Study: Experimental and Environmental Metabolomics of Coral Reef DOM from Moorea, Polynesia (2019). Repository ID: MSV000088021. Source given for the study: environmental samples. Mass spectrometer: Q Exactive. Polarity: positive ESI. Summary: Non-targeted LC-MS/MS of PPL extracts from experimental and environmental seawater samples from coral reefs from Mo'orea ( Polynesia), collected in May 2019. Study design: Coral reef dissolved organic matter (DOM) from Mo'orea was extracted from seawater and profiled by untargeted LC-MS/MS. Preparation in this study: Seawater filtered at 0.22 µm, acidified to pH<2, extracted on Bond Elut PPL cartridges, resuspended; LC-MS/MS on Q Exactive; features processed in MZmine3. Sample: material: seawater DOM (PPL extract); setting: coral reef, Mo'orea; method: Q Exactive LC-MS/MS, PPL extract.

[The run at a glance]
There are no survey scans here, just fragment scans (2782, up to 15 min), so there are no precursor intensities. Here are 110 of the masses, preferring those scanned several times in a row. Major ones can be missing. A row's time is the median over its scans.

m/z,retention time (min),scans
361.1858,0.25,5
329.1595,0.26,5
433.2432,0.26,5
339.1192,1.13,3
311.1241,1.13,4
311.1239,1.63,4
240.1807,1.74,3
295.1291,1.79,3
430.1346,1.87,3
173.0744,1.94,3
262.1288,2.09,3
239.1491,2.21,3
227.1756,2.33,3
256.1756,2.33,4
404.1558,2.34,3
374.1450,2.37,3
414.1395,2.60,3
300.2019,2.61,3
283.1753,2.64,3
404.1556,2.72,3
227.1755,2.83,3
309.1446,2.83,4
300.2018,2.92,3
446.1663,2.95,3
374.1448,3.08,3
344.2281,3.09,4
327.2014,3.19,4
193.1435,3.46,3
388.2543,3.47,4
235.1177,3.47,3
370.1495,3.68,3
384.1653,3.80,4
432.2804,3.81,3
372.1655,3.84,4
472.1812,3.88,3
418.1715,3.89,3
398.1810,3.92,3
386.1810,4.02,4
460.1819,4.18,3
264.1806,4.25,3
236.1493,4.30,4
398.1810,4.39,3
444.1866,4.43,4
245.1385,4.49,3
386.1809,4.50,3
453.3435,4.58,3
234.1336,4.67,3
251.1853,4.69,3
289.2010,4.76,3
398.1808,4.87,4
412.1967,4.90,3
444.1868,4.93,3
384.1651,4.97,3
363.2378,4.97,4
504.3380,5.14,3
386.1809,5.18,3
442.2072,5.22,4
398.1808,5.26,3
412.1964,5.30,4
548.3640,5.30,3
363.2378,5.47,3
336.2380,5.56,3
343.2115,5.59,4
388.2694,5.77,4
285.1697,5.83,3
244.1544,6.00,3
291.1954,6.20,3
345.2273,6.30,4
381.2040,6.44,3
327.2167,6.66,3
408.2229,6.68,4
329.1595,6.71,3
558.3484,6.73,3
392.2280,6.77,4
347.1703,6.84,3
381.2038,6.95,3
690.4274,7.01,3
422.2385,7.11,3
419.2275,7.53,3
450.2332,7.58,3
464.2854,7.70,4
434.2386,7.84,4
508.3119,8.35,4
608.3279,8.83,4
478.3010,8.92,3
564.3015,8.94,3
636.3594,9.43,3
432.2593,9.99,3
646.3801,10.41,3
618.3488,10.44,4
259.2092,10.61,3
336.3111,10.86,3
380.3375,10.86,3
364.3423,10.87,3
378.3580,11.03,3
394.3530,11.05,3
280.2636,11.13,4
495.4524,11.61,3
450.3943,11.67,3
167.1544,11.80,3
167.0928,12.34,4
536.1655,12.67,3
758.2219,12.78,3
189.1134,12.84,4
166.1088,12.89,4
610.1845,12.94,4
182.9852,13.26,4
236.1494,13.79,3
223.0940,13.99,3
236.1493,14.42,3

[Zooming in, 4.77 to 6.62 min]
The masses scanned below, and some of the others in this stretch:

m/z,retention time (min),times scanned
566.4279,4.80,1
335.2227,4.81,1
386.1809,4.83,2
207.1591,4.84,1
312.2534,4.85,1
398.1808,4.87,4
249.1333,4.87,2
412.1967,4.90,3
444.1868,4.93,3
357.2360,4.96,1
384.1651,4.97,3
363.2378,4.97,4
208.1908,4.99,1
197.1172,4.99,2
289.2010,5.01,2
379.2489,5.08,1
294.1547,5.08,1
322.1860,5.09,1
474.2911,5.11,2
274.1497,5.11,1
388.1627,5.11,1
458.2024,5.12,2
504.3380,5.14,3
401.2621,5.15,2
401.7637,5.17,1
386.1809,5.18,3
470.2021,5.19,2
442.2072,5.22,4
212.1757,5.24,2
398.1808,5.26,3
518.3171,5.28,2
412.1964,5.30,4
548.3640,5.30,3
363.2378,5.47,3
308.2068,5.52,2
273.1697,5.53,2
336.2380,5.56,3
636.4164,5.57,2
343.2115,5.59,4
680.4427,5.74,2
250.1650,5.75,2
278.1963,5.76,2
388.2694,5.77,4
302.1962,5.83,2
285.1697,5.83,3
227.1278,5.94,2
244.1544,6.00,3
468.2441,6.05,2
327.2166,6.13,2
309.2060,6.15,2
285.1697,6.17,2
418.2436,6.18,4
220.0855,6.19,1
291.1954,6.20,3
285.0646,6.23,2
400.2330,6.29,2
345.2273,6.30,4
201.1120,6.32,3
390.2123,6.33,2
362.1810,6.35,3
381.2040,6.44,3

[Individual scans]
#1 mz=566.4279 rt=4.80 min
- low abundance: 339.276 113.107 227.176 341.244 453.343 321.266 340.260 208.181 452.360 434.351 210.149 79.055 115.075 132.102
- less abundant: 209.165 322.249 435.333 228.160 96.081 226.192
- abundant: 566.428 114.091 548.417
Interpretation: Tentatively O=C1CCCCCNC(=O)CCCCCNC(=O)CCCCCNC(=O)CCCCCNC(=O)CCCCCN1 (C30H55N5O5, [M+H]+).
Candidates for C30H55N5O5 [M+H]+, with the chance of each: O=C1CCCCCNC(=O)CCCCCNC(=O)CCCCCNC(=O)CCCCCNC(=O)CCCCCN1 0.58; something else 0.42
Fragment ions: 96.081 = C6H10N+; 113.107 = C6H13N2+; 114.091 = C6H12NO+; 208.181 = C12H22N3+; 209.165 = C12H21N2O+; 226.192 = C12H24N3O+; 227.176 = C12H23N2O2+; 228.160 = C12H22NO3+; 321.266 = C18H33N4O+; 322.249 = C18H32N3O2+; 339.276 = C18H35N4O2+; 340.260 = C18H34N3O3+; 341.244 = C18H33N2O4+; 435.333 = C24H43N4O3+; 452.360 = C24H46N5O3+; 453.343 = C24H45N4O4+; 548.417 = C30H54N5O4+ (H2O lost); 566.428 = C30H56N5O5+ (precursor)

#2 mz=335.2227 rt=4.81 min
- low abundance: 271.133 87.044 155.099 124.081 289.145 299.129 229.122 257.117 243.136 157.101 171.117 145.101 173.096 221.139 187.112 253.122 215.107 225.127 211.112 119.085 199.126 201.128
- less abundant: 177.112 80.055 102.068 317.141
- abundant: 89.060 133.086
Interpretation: C20H31O4+; most likely C20H30O4 as [M+H]+. No structure assigned.
Candidates for C20H30O4 [M+H]+, with the chance of each: Prostaglandin J2, CCCCCC(O)C=CC1C(=O)C=CC1CC=CCCCC(=O)O 0.10; something else 0.90
Fragment ions: 87.044 = C4H7O2+; 119.085 = C9H11+; 145.101 = C11H13+; 157.101 = C12H13+; 171.117 = C13H15+; 173.096 = C12H13O+; 187.112 = C13H15O+

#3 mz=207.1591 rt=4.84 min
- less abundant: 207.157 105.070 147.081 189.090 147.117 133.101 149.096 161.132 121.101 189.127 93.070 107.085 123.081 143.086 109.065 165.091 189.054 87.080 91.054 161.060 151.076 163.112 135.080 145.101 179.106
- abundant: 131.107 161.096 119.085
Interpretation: C10H23O4+; most likely C10H22O4 as [M+H]+. No structure assigned.

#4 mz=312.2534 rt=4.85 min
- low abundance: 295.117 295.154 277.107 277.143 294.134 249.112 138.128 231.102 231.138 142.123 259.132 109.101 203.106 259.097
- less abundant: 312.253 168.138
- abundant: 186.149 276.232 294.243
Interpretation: C18H34NO3+; most likely C18H33NO3 as [M+H]+. No structure assigned.
Fragment ions: 138.128 = C9H16N+; 168.138 = C10H18NO+; 186.149 = C10H20NO2+; 276.232 = C18H30NO+ (2 H2O lost); 294.243 = C18H32NO2+ (H2O lost); 312.253 = C18H34NO3+ (precursor)

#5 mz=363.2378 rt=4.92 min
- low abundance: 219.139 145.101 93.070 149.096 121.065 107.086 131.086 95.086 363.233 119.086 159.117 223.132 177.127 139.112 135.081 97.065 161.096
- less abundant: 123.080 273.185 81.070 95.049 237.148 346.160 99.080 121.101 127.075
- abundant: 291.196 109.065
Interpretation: C18H35O7+; most likely C18H34O7 as [M+H]+. No structure assigned.
Fragment ions: 81.070 = C6H9+; 93.070 = C7H9+; 95.049 = C6H7O+; 95.086 = C7H11+; 97.065 = C6H9O+; 99.080 = C6H11O+; 107.086 = C8H11+; 109.065 = C7H9O+; 119.086 = C9H11+; 121.065 = C8H9O+; 121.101 = C9H13+; 123.080 = C8H11O+; 127.075 = C7H11O2+; 131.086 = C10H11+; 135.081 = C9H11O+; 139.112 = C9H15O+; 145.101 = C11H13+; 149.096 = C10H13O+; 159.117 = C12H15+; 161.096 = C11H13O+; 177.127 = C12H17O+; 273.185 = C18H25O2+; 291.196 = C18H27O3+

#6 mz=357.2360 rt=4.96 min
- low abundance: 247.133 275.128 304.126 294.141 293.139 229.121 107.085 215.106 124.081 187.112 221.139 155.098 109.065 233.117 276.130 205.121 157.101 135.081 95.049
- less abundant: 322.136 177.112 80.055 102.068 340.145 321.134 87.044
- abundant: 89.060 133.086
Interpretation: Fragments with one fitting formula: 157.101 C12H13+, 135.081 C9H11O+, 133.086 C6H13O3+, 109.065 C7H9O+, 107.085 C8H11+, 95.049 C6H7O+, 89.060 C4H9O2+, 87.044 C4H7O2+. Commonly read as 133.086 (polyethylene glycol unit), 89.060 (polyethylene glycol unit), though other structures fit.

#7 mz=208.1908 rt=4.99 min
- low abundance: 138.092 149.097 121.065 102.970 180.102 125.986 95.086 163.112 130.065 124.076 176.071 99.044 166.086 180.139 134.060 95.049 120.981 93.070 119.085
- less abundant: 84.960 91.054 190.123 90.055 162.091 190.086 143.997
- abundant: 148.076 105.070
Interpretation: Best ion formula, uncertain: C10H26NO3+. This spectrum alone may not be enough to confirm it.

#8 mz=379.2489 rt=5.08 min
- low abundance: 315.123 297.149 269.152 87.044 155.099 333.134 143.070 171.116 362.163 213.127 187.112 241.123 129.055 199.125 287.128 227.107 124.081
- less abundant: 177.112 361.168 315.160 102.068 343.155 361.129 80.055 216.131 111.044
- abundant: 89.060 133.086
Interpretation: Best ion formula, uncertain: C22H35O5+.
Fragment ions: 87.044 = C4H7O2+; 111.044 = C6H7O2+; 143.070 = C7H11O3+; 171.116 = C13H15+; 187.112 = C13H15O+

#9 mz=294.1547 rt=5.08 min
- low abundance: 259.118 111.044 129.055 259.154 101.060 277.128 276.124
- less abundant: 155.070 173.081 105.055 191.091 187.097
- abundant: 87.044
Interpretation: Tentatively 3R-[3R-(3R-Hydroxybutyryloxy)-butyryloxy)buteric acid, CC(O)CC(=O)OC(C)CC(=O)OC(C)CC(=O)O (C12H20O7, [M+NH4]+).
Candidates for C12H20O7 [M+NH4]+, with the chance of each: 3R-[3R-(3R-Hydroxybutyryloxy)-butyryloxy)buteric acid, CC(O)CC(=O)OC(C)CC(=O)OC(C)CC(=O)O 0.70; something else 0.30
Fragment ions: 87.044 = C4H7O2+; 105.055 = C4H9O3+; 111.044 = C6H7O2+; 155.070 = C8H11O3+; 173.081 = C8H13O4+; 187.097 = C9H15O4+; 191.091 = C8H15O5+; 259.118 = C12H19O6+ (H2O + NH3 lost)

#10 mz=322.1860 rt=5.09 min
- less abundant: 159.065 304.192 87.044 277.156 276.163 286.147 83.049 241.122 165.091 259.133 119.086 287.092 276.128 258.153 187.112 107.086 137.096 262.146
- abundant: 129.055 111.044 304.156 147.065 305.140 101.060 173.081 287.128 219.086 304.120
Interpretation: Best ion formula, uncertain: C14H28NO7+. This ion alone may not settle the call.
Fragment ions: 83.049 = C5H7O+; 87.044 = C4H7O2+; 101.060 = C5H9O2+; 107.086 = C8H11+; 111.044 = C6H7O2+; 119.086 = C9H11+; 137.096 = C9H13O+; 147.065 = C6H11O4+; 159.065 = C7H11O4+; 165.091 = C10H13O2+; 173.081 = C8H13O4+; 187.112 = C13H15O+; 219.086 = C9H15O6+

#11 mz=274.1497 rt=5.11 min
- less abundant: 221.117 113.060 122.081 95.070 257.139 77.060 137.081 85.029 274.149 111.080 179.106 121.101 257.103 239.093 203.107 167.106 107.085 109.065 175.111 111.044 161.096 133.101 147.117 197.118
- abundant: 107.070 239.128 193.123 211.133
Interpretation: Fragments with one fitting formula: 137.081 C5H13O4+, 122.081 C4H12NO3+, 107.070 C4H11O3+, 77.060 C3H9O2+.

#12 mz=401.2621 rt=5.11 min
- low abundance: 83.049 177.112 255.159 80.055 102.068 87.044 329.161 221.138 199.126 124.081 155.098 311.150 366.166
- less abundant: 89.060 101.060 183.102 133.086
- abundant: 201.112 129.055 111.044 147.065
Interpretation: Fragments with one fitting formula: 147.065 C6H11O4+, 133.086 C6H13O3+, 111.044 C6H7O2+, 101.060 C5H9O2+, 89.060 C4H9O2+, 83.049 C5H7O+. Commonly read as 133.086 (polyethylene glycol unit), 89.060 (polyethylene glycol unit), though other structures fit.

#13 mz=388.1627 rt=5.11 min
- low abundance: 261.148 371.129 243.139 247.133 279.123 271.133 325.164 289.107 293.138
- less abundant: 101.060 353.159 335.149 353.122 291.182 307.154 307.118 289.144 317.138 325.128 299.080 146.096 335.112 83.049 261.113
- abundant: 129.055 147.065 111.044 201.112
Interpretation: Fragments with one fitting formula: 147.065 C6H11O4+, 146.096 C10H12N+, 111.044 C6H7O2+, 101.060 C5H9O2+, 83.049 C5H7O+.

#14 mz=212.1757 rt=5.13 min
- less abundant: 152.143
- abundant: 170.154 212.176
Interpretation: C11H22N3O+; most likely C11H21N3O as [M+H]+. No structure assigned.
Fragment ions: 152.143 = C10H18N+ (CH4N2O lost); 170.154 = C10H20NO+ (CH2N2 lost); 212.176 = C11H22N3O+ (precursor)

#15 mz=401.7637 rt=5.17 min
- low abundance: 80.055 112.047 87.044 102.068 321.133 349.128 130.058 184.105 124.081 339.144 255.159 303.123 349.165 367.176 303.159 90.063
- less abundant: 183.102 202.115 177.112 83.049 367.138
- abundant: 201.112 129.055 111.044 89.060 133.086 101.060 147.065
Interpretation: Fragments with one fitting formula: 147.065 C6H11O4+, 133.086 C6H13O3+, 111.044 C6H7O2+, 101.060 C5H9O2+, 89.060 C4H9O2+, 87.044 C4H7O2+, 83.049 C5H7O+. Commonly read as 133.086 (polyethylene glycol unit), 89.060 (polyethylene glycol unit), though other structures fit.

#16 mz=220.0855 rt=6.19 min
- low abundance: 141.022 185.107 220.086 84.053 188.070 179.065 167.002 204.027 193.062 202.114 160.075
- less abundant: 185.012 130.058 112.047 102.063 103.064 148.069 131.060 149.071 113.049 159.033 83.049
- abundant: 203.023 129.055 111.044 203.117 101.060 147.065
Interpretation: Fragments with one fitting formula: 149.071 C8H9N2O+, 131.060 C8H7N2+, 111.044 C6H7O2+, 101.060 C5H9O2+, 83.049 C5H7O+.

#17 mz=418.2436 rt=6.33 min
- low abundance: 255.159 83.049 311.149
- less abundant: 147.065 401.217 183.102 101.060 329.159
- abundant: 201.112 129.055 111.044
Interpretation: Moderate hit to (AA-BD)2 cylic, O=C1CCCCC(=O)OCCCCOC(=O)CCCCC(=O)OCCCCO1; C20H32O8 as [M+NH4]+. The formula is firmer than the structure.
Fragment ions: 83.049 = C5H7O+; 101.060 = C5H9O2+; 111.044 = C6H7O2+; 147.065 = C6H11O4+; 183.102 = C10H15O3+; 201.112 = C10H17O4+; 255.159 = C14H23O4+; 401.217 = C20H33O8+ (NH3 lost)

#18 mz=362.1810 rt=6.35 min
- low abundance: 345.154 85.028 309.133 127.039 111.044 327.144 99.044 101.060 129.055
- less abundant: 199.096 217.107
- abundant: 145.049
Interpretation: C16H28NO8+; most likely C16H24O8 as [M+NH4]+. No structure assigned.
Fragment ions: 85.028 = C4H5O2+; 111.044 = C6H7O2+; 127.039 = C6H7O3+; 145.049 = C6H9O4+; 199.096 = C10H15O4+; 217.107 = C10H17O5+; 309.133 = C16H21O6+ (2 H2O + NH3 lost); 327.144 = C16H23O7+ (H2O + NH3 lost); 345.154 = C16H25O8+ (NH3 lost)

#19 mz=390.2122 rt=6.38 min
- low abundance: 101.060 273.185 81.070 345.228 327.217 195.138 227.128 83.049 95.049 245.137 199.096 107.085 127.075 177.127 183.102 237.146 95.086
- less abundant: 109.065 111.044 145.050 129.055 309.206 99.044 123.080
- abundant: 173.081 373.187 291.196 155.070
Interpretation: C18H32NO8+; most likely C18H28O8 as [M+NH4]+. No structure assigned.
Fragment ions: 81.070 = C6H9+; 83.049 = C5H7O+; 95.049 = C6H7O+; 95.086 = C7H11+; 99.044 = C5H7O2+; 101.060 = C5H9O2+; 107.085 = C8H11+; 109.065 = C7H9O+; 111.044 = C6H7O2+; 123.080 = C8H11O+; 127.075 = C7H11O2+; 145.050 = C6H9O4+; 155.070 = C8H11O3+; 173.081 = C8H13O4+; 177.127 = C12H17O+; 183.102 = C10H15O3+; 195.138 = C12H19O2+; 227.128 = C12H19O4+; 373.187 = C18H29O8+ (NH3 lost)

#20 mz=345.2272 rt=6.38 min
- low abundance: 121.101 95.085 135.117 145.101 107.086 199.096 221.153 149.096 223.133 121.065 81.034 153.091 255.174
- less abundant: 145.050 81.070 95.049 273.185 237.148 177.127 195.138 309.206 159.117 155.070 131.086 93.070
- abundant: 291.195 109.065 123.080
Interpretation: C18H33O6+; most likely C18H32O6 as [M+H]+. No structure assigned.
Candidates for C18H32O6 [M+H]+, with the chance of each: delta14-9-PhytoF, CCC(O)C=CC(O)C1CC(O)C(CCCCCCCC(=O)O)O1 0.08; FA 18:2+4O, CCC(O)C1CC(O)C(C=CC(O)CCCCCCCC(=O)O)O1 0.05; delta14-10-PhytoF, CCC(O)C=CC1OC(C(O)CCCCCCCC(=O)O)CC1O 0.04; something else 0.83
Fragment ions: 81.034 = C5H5O+; 81.070 = C6H9+; 93.070 = C7H9+; 95.049 = C6H7O+; 95.085 = C7H11+; 107.086 = C8H11+; 109.065 = C7H9O+; 121.065 = C8H9O+; 121.101 = C9H13+; 123.080 = C8H11O+; 131.086 = C10H11+; 135.117 = C10H15+; 145.050 = C6H9O4+; 145.101 = C11H13+; 149.096 = C10H13O+; 153.091 = C9H13O2+; 155.070 = C8H11O3+; 159.117 = C12H15+; 177.127 = C12H17O+; 195.138 = C12H19O2+; 199.096 = C10H15O4+; 255.174 = C18H23O+; 273.185 = C18H25O2+; 291.195 = C18H27O3+ (3 H2O lost); 309.206 = C18H29O4+ (2 H2O lost)

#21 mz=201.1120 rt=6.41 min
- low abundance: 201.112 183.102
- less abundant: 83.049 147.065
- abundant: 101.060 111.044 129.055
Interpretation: Ion formula C10H17O4+; adduct and structure open. May be an in-source fragment.
Fragment ions: 83.049 = C5H7O+; 101.060 = C5H9O2+; 111.044 = C6H7O2+ (C4H10O2 lost); 147.065 = C6H11O4+ (C4H6 lost); 183.102 = C10H15O3+ (H2O lost); 201.112 = C10H17O4+ (precursor)

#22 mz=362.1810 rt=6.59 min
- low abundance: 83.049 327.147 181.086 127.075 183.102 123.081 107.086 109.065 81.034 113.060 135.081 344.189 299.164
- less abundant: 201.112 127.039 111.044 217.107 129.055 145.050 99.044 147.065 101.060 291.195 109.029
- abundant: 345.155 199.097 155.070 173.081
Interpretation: C16H28NO8+; most likely C16H24O8 as [M+NH4]+. No structure assigned.
Fragment ions: 83.049 = C5H7O+; 99.044 = C5H7O2+; 101.060 = C5H9O2+; 109.029 = C6H5O2+; 111.044 = C6H7O2+; 123.081 = C8H11O+; 127.039 = C6H7O3+; 127.075 = C7H11O2+; 145.050 = C6H9O4+; 147.065 = C6H11O4+; 155.070 = C8H11O3+; 173.081 = C8H13O4+; 181.086 = C10H13O3+; 183.102 = C10H15O3+; 199.097 = C10H15O4+; 201.112 = C10H17O4+; 217.107 = C10H17O5+; 345.155 = C16H25O8+ (NH3 lost)

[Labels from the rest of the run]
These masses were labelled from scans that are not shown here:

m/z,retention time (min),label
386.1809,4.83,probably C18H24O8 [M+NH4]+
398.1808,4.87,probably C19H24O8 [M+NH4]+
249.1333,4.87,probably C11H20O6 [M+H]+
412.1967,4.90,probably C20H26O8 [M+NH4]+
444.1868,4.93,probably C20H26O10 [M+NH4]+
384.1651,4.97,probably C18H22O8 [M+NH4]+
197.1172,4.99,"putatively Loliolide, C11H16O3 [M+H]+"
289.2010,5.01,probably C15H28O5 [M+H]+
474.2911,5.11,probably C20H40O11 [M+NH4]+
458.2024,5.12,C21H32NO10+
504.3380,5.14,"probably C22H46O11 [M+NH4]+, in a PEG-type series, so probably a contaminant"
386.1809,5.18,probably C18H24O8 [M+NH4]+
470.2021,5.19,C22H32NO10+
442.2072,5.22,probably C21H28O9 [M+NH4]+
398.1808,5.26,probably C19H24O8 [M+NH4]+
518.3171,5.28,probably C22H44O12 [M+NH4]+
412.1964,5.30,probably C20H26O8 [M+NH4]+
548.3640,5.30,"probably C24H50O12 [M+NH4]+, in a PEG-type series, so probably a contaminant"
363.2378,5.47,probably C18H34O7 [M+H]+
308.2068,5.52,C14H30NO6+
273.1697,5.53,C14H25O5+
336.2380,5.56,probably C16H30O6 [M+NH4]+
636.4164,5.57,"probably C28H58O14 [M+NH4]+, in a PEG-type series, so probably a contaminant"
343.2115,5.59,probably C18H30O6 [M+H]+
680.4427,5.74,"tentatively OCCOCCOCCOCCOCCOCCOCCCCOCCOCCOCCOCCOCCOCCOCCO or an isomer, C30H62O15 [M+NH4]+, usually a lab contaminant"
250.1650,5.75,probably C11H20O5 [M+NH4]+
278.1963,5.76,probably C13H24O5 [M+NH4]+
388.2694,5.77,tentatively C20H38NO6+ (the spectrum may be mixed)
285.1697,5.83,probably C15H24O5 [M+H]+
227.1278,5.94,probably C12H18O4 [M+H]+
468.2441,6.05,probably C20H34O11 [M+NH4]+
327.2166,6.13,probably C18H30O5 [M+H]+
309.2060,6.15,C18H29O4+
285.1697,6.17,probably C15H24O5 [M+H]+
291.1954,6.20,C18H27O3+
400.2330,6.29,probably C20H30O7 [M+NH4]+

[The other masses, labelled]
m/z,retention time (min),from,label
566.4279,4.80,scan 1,"tentatively O=C1CCCCCNC(=O)CCCCCNC(=O)CCCCCNC(=O)CCCCCNC(=O)CCCCCN1, C30H55N5O5 [M+H]+, usually a lab contaminant"
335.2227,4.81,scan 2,probably C20H30O4 [M+H]+
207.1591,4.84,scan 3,probably C10H22O4 [M+H]+
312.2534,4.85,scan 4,probably C18H33NO3 [M+H]+
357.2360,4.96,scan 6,unassigned
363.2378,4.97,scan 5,probably C18H34O7 [M+H]+
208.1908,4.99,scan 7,tentatively C10H26NO3+
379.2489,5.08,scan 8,tentatively C22H35O5+
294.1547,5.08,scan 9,"tentatively 3R-[3R-(3R-Hydroxybutyryloxy)-butyryloxy)buteric acid, C12H20O7 [M+NH4]+"
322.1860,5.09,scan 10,tentatively C14H28NO7+
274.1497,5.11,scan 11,unassigned
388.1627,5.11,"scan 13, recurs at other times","unassigned (perhaps background, or a peak's tail)"
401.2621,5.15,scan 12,unassigned
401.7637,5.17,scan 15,unassigned
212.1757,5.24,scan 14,probably C11H21N3O [M+H]+
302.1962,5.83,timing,probably [M+NH4]+ of the molecule that gives 285.1697 (C15H24O5)
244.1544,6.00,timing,probably [M+NH4]+ of the molecule that gives 227.1278 (C12H18O4)
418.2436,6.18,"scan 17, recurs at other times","tentatively (AA-BD)2 cylic or an isomer, C20H32O8 [M+NH4]+, usually a lab contaminant (perhaps background, or a peak's tail)"
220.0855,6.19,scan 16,unassigned
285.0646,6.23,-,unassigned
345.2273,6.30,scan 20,probably C18H32O6 [M+H]+
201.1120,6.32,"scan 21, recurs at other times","C10H17O4+ (perhaps background, or a peak's tail)"
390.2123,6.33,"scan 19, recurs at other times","probably C18H28O8 [M+NH4]+ (perhaps background, or a peak's tail)"
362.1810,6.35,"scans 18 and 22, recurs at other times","probably C16H24O8 [M+NH4]+ (perhaps background, or a peak's tail)"
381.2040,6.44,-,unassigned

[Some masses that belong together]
- At 5.83 min, 2 masses probably come from one molecule, C15H24O5: 285.1697 [M+H]+ and 302.1962 [M+NH4]+.
- At 5.94 min, 2 masses probably come from one molecule, C12H18O4: 227.1278 [M+H]+ and 244.1544 [M+NH4]+.